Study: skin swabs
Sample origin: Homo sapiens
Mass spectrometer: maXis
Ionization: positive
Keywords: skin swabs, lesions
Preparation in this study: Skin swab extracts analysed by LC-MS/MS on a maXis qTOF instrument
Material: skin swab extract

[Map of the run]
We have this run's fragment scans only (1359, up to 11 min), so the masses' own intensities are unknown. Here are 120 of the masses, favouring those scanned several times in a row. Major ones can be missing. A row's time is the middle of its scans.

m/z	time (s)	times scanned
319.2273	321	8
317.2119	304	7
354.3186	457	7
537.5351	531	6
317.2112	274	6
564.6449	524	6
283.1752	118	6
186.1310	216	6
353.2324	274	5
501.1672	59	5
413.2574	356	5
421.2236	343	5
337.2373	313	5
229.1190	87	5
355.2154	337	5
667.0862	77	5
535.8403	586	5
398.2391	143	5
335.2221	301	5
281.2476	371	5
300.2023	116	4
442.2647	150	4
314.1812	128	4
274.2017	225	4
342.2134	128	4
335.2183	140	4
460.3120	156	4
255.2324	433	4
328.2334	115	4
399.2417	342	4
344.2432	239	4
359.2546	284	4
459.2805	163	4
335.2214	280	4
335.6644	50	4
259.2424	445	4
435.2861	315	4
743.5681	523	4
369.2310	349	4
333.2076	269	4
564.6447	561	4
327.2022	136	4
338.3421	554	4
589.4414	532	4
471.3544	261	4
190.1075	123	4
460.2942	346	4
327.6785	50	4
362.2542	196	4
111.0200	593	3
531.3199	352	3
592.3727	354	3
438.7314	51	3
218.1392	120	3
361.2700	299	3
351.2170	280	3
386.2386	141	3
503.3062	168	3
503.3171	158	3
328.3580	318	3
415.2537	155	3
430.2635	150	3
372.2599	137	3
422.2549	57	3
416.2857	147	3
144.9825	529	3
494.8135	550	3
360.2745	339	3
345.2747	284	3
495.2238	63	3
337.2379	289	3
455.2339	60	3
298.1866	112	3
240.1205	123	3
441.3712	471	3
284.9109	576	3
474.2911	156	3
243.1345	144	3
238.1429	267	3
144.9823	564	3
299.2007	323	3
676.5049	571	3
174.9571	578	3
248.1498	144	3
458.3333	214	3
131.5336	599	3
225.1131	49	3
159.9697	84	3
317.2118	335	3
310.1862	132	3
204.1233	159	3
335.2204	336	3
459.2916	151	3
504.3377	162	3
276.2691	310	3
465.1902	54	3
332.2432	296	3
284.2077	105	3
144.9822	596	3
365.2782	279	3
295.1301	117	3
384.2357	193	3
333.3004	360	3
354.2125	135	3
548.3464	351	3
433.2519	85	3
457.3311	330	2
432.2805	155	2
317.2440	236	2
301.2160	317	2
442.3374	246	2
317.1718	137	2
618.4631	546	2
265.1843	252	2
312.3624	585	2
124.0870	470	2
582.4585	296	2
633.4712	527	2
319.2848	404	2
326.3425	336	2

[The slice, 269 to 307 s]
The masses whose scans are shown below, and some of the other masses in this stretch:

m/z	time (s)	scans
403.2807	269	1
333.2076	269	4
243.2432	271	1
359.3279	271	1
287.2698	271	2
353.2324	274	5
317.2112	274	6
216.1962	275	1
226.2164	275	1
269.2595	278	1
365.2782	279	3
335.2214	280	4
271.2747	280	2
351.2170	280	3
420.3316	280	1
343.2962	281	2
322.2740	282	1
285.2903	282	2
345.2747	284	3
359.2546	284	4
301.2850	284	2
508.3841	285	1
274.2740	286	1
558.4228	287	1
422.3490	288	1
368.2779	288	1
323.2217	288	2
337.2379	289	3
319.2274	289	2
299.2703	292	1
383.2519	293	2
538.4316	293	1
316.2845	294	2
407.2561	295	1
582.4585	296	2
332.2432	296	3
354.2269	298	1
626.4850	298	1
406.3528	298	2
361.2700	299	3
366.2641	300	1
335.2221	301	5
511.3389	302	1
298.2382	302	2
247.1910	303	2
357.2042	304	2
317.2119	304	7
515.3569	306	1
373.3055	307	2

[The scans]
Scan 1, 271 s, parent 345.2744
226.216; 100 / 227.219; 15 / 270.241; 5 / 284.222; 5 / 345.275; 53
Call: [M+H]+ of C18H36N2O4; a weak lead is CCCCCCCCCCCC(=O)NCCN(CCO)CC(=O)O or something close to it. Estimated probability 0.66.
Peak assignments: 226.216 C14H28NO+; 270.241 C16H32NO2+; 284.222 C16H30NO3+; 345.275 C18H37N2O4+ (precursor)

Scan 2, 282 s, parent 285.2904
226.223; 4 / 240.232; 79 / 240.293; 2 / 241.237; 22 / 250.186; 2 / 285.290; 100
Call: Likely N-[3-(Dimethylamino)propyl]dodecanamide, CCCCCCCCCCCC(=O)NCCCN(C)C or a close isomer (C17H36N2O, [M+H]+). This scan alone may not settle the call. Estimated probability 0.84.
Peak assignments: 240.232 C15H30NO+; 285.290 C17H37N2O+ (precursor)

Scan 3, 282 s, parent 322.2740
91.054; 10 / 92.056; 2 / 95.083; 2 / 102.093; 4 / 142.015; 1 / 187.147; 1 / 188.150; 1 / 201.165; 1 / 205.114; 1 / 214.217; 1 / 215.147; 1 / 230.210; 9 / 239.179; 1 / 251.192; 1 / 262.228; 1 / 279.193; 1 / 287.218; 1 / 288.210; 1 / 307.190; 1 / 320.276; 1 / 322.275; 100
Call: Tentative composition C20H36NO2+. Estimated probability 0.78.
Structure candidates for C20H32O2 [M+NH4]+, most likely first: methyl 13-phenyltridecanoate, COC(=O)CCCCCCCCCCCCc1ccccc1: 24%; 14-phenyltetradecanoic acid, O=C(O)CCCCCCCCCCCCCc1ccccc1: 8%; other: 68%
Peak assignments: 91.054 C7H7+; 102.093 C5H12NO+; 214.217 C13H28NO+; 230.210 C13H28NO2+; 322.275 C20H36NO2+ (precursor)

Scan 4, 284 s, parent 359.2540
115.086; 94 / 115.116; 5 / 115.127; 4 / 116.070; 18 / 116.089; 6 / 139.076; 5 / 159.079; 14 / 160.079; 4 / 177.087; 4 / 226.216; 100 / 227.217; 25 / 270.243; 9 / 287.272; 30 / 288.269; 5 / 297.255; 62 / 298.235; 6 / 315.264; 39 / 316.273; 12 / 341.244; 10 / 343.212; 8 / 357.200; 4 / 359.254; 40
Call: C18H35N2O5+; most likely C18H34N2O5 as [M+H]+. No structure assigned. Estimated probability 0.88. Likely class: Carboxylic acids and derivatives.
Peak assignments: 115.086 C5H11N2O+; 116.070 C5H10NO2+; 139.076 C8H11O2+; 159.079 C11H11O+; 177.087 C6H13N2O4+; 226.216 C14H28NO+; 270.243 C16H32NO2+; 297.255 C17H33N2O2+; 298.235 C17H32NO3+; 315.264 C17H35N2O3+; 341.244 C18H33N2O4+; 359.254 C18H35N2O5+ (precursor)

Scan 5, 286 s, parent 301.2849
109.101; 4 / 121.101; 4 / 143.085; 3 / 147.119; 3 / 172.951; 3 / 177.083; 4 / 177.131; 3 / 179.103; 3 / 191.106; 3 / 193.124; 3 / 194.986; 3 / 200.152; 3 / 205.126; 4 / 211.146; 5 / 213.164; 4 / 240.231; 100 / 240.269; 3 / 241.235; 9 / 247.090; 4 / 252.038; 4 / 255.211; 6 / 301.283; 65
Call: Likely lauramidopropyl dimethylamine oxide, CCCCCCCCCCCC(=O)NCCC[N+](C)(C)[O-] or a close isomer (C17H36N2O2, [M+H]+). This scan alone may not settle the call. Estimated probability 0.71.
Peak assignments: 109.101 C8H13+; 121.101 C9H13+; 240.231 C15H30NO+; 301.283 C17H37N2O2+ (precursor)

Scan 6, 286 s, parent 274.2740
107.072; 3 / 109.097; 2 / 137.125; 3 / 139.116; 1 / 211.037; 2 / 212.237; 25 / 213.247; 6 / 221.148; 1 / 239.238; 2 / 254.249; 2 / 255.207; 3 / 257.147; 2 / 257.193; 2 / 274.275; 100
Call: Tentative composition C16H36NO2+. Estimated probability 0.72.
Peak assignments: 212.237 C14H30N+; 239.238 C16H31O+; 274.275 C16H36NO2+ (precursor)

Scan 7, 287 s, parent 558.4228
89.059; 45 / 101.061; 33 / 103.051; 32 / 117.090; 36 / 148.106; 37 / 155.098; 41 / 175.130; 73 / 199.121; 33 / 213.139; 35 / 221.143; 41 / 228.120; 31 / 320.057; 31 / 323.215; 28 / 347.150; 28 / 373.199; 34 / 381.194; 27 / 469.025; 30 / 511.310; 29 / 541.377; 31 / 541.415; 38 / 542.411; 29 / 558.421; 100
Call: By mass alone: 148.106 C5H14N3O2+, 89.059 C4H9O2+. Often a marker: 89.059 (polyethylene glycol unit); isomers are possible.

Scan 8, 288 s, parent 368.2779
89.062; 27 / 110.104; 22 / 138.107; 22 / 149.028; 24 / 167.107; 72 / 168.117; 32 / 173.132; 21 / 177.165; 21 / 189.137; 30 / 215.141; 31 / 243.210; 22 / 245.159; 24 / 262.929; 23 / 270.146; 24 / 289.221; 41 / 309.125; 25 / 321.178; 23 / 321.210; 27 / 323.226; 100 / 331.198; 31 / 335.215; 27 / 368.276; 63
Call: Tentative composition C21H38NO4+. This scan alone may not settle the call. Much of the strong signal is not assigned to this ion.

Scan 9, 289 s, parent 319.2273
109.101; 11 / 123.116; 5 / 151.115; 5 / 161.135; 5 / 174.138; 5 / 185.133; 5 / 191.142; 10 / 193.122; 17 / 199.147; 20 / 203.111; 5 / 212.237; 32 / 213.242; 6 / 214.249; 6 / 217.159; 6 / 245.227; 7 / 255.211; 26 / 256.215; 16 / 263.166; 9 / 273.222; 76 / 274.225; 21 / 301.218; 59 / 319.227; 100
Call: Tentative composition C20H31O3+. Estimated probability 0.80.
Structure candidates for C20H30O3 [M+H]+, most likely first: Isosteviol, CC12CCC3C(CCC4C(C)(C(=O)O)CCCC34C)(CC1=O)C2: 18%; other: 82%
Peak assignments: 109.101 C8H13+; 123.116 C9H15+; 185.133 C14H17+; 191.142 C13H19O+; 193.122 C12H17O2+; 199.147 C15H19+; 217.159 C15H21O+; 245.227 C18H29+; 255.211 C19H27+; 263.166 C16H23O3+; 273.222 C19H29O+; 301.218 C20H29O2+; 319.227 C20H31O3+ (precursor)

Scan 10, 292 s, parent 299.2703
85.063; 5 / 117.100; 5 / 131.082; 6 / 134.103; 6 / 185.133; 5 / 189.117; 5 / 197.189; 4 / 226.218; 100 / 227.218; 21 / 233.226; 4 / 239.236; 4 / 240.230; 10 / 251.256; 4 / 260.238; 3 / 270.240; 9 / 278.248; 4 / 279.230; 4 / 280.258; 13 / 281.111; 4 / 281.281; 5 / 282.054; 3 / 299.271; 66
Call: Candidate ion formulas, none certain: C17H35N2O2+, score 0.29.

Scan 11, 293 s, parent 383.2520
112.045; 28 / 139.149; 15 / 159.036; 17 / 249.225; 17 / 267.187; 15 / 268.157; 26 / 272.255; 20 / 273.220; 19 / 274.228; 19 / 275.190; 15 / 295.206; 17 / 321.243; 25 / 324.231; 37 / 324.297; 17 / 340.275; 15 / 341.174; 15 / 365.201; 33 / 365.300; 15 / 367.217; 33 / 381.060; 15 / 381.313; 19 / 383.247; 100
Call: By mass alone: 139.149 C10H19+.

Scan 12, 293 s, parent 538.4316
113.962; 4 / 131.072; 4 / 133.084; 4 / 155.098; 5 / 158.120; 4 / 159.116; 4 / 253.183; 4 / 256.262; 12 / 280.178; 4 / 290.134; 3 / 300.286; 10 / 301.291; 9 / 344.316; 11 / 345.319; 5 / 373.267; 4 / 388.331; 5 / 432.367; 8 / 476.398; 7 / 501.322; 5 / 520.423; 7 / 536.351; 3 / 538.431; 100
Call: [M+H]+ of C28H59NO8; a weak lead is CCCCCCCCCCCCN(CCOCCOCCOCCO)CCOCCOCCOCCO or something close to it. This scan alone may not settle the call. Estimated probability 0.69.
Peak assignments: 159.116 C12H15+; 256.262 C16H34NO+; 280.178 C12H26NO6+; 300.286 C18H38NO2+; 344.316 C20H42NO3+; 432.367 C24H50NO5+; 476.398 C26H54NO6+; 520.423 C28H58NO7+; 538.431 C28H60NO8+ (precursor)

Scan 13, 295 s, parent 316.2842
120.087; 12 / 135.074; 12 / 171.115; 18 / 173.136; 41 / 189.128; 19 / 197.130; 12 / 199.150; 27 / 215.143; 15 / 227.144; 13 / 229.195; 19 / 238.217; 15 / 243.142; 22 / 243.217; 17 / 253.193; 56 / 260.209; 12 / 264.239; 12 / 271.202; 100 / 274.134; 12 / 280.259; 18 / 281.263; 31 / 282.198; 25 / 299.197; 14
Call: Tentative composition C18H38NO3+. This scan alone may not settle the call. Much of the strong signal is not assigned to this ion.

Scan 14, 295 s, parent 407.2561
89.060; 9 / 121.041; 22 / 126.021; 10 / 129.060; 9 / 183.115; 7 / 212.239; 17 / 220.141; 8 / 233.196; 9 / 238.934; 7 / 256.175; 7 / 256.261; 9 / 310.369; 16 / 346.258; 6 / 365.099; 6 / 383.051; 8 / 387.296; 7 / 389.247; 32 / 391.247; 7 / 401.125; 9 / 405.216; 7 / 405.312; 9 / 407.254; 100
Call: Losses from the precursor: H2O to 389.247. By mass alone: 89.060 C4H9O2+. Often a marker: 89.060 (polyethylene glycol unit); isomers are possible. Candidate ion formulas, none certain: C22H35N2O5+, score 0.14.

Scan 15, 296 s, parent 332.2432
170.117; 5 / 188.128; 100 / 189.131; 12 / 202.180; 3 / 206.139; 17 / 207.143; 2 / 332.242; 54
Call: C17H34NO5+; most likely C17H33NO5 as [M+H]+. No structure assigned. Estimated probability 0.96. Likely class: Fatty Acyls.
Structure candidates for C17H33NO5 [M+H]+, most likely first: CCCCCCCC(=O)OCCCNC(=O)C(O)C(C)(C)CO (in silico): 18%; other: 82%
Peak assignments: 170.117 C9H16NO2+; 188.128 C9H18NO3+; 206.139 C9H20NO4+; 332.242 C17H34NO5+ (precursor)

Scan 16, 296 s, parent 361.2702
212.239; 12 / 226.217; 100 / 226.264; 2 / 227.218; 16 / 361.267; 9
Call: C18H37N2O5+; most likely C18H36N2O5 as [M+H]+. No structure assigned. Estimated probability 0.72.
Structure candidates for C18H36N2O5 [M+H]+, most likely first: CCCCCCCCCCCC(=O)NCCN(CC(=O)O)C(O)CO: 45%; CCCCCCCCCCCC(=O)NCC[N+]([O-])(CCO)CC(=O)O (in silico): 4%; other: 51%
Peak assignments: 212.239 C14H30N+; 226.217 C14H28NO+; 361.267 C18H37N2O5+ (precursor)

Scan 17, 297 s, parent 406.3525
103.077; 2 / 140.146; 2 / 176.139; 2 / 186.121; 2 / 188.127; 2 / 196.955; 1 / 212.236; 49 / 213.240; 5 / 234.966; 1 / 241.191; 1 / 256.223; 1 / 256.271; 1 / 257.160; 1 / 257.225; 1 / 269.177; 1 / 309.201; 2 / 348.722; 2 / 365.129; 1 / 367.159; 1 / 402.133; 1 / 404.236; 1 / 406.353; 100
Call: C22H48NO5+; most likely C22H47NO5 as [M+H]+. No structure assigned. This scan alone may not settle the call. Estimated probability 0.84.
Structure candidates for C22H47NO5 [M+H]+, most likely first: CCCCCCCCCCCCNCCOCCOCCOCCOCCO (in silico): 19%; other: 81%
Peak assignments: 212.236 C14H30N+; 406.353 C22H48NO5+ (precursor)

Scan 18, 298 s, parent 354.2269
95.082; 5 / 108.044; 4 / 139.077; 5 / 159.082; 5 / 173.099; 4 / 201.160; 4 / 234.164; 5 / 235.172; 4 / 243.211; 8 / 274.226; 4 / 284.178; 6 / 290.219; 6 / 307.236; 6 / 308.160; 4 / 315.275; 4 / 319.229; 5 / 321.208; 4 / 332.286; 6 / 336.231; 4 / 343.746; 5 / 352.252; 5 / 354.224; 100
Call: Comes out with scan 15, and the two masses fit one molecule, C17H33NO5, as [M+H]+ there and [M+Na]+ here. The ion is then C17H33NNaO5+.

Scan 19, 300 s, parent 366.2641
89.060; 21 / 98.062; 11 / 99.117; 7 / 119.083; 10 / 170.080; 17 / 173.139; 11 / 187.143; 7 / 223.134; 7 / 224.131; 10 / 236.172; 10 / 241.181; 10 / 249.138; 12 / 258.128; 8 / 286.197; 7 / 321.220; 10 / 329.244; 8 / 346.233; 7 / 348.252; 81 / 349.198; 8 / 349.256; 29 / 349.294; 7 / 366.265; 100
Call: Tentative composition C21H36NO4+. Estimated probability 0.59.
Peak assignments: 99.117 C7H15+; 119.083 C9H11+; 170.080 C8H12NO3+; 223.134 C13H19O3+; 241.181 C14H25O3+; 348.252 C21H34NO3+; 366.265 C21H36NO4+ (precursor)

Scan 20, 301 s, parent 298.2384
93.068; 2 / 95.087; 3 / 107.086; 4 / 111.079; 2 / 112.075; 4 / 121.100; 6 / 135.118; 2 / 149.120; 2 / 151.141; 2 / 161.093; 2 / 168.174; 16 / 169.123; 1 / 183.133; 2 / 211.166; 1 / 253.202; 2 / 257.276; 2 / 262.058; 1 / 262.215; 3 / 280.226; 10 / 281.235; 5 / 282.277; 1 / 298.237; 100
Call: C17H32NO3+; most likely C17H31NO3 as [M+H]+. No structure assigned. Estimated probability 0.77.
Peak assignments: 93.068 C7H9+; 107.086 C8H11+; 111.079 C7H11O+; 112.075 C6H10NO+; 121.100 C9H13+; 135.118 C10H15+; 168.174 C11H22N+; 169.123 C10H17O2+; 262.215 C17H28NO+; 280.226 C17H30NO2+; 298.237 C17H32NO3+ (precursor)

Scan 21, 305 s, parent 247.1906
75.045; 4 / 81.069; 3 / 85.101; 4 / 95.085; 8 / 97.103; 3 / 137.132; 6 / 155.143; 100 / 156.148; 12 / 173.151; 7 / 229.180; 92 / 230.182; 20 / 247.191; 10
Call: Ion formula C13H27O4+; adduct and structure open. Estimated probability 1.00. Likely class: Glycerolipids.
Peak assignments: 75.045 C3H7O2+; 95.085 C7H11+; 137.132 C10H17+; 155.143 C10H19O+; 229.180 C13H25O3+; 247.191 C13H27O4+ (precursor)

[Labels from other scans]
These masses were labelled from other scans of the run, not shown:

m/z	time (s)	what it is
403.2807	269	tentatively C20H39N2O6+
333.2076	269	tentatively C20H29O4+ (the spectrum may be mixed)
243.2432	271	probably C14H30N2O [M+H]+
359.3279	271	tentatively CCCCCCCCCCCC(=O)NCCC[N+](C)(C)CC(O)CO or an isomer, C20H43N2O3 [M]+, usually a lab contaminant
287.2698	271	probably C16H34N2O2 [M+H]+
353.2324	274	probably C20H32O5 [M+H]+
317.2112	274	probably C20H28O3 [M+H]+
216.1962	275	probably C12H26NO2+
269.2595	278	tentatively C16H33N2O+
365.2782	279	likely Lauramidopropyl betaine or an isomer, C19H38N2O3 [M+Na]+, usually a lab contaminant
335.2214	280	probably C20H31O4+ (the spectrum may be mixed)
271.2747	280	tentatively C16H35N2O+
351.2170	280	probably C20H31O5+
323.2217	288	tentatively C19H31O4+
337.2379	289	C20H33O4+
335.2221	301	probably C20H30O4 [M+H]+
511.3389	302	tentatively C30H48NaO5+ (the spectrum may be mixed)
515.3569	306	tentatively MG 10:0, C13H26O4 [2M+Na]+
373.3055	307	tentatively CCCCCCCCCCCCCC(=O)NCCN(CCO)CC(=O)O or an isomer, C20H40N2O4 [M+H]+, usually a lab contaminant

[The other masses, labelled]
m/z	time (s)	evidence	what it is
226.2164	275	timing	probably [M+H-NH3]+ of the molecule that gives 243.2432 (C14H30N2O)
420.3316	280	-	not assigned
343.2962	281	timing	probably [M+H]+ of the molecule that gives 365.2782 (likely Lauramidopropyl betaine or an isomer), usually a lab contaminant
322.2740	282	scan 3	tentatively C20H36NO2+
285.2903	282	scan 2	likely N-[3-(Dimethylamino)propyl]dodecanamide or an isomer, C17H36N2O [M+H]+, usually a lab contaminant
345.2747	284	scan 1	tentatively CCCCCCCCCCCC(=O)NCCN(CCO)CC(=O)O or an isomer, C18H36N2O4 [M+H]+, usually a lab contaminant
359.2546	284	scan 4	probably C18H34N2O5 [M+H]+
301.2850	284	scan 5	likely lauramidopropyl dimethylamine oxide or an isomer, C17H36N2O2 [M+H]+, usually a lab contaminant
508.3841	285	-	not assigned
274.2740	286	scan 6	tentatively C16H36NO2+
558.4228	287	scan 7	not assigned
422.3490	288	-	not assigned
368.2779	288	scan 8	tentatively C21H38NO4+ (the spectrum may be mixed)
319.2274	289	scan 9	tentatively C20H31O3+
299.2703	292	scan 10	not assigned
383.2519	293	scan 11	not assigned
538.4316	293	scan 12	tentatively CCCCCCCCCCCCN(CCOCCOCCOCCO)CCOCCOCCOCCO or an isomer, C28H59NO8 [M+H]+, usually a lab contaminant
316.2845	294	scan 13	tentatively C18H38NO3+ (the spectrum may be mixed)
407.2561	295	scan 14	not assigned
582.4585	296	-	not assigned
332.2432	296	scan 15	probably C17H33NO5 [M+H]+
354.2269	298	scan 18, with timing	probably [M+Na]+ of the molecule that gives 332.2432 (C17H33NO5)
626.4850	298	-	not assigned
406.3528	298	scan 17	probably C22H47NO5 [M+H]+
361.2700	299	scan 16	probably C18H36N2O5 [M+H]+
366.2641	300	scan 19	tentatively C21H36NO4+
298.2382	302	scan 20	probably C17H31NO3 [M+H]+
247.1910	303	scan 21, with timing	probably [M+H]+ of the molecule that gives 515.3569 (tentatively MG 10:0)
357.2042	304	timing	probably [M+Na]+ of the molecule that gives 335.2221 (C20H30O4)
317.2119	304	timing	probably [M+H-H2O]+ of the molecule that gives 335.2221 (C20H30O4)

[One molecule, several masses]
- At 271 s, 2 masses probably come from one molecule, C14H30N2O: 243.2432 [M+H]+ and 226.2164 [M+H-NH3]+.
- At 279 s, 2 masses probably come from one molecule, likely Lauramidopropyl betaine or an isomer (C19H38N2O3), usually a lab contaminant: 365.2782 [M+Na]+ and 343.2962 [M+H]+.
- At 296 s, 2 masses probably come from one molecule, C17H33NO5: 332.2432 [M+H]+ and 354.2269 [M+Na]+.
- At 301 s, 3 masses probably come from one molecule, C20H30O4: 335.2221 [M+H]+, 357.2042 [M+Na]+ and 317.2119 [M+H-H2O]+.
- At 306 s, 2 masses probably come from one molecule, tentatively MG 10:0 (C13H26O4): 515.3569 [2M+Na]+ and 247.1910 [M+H]+.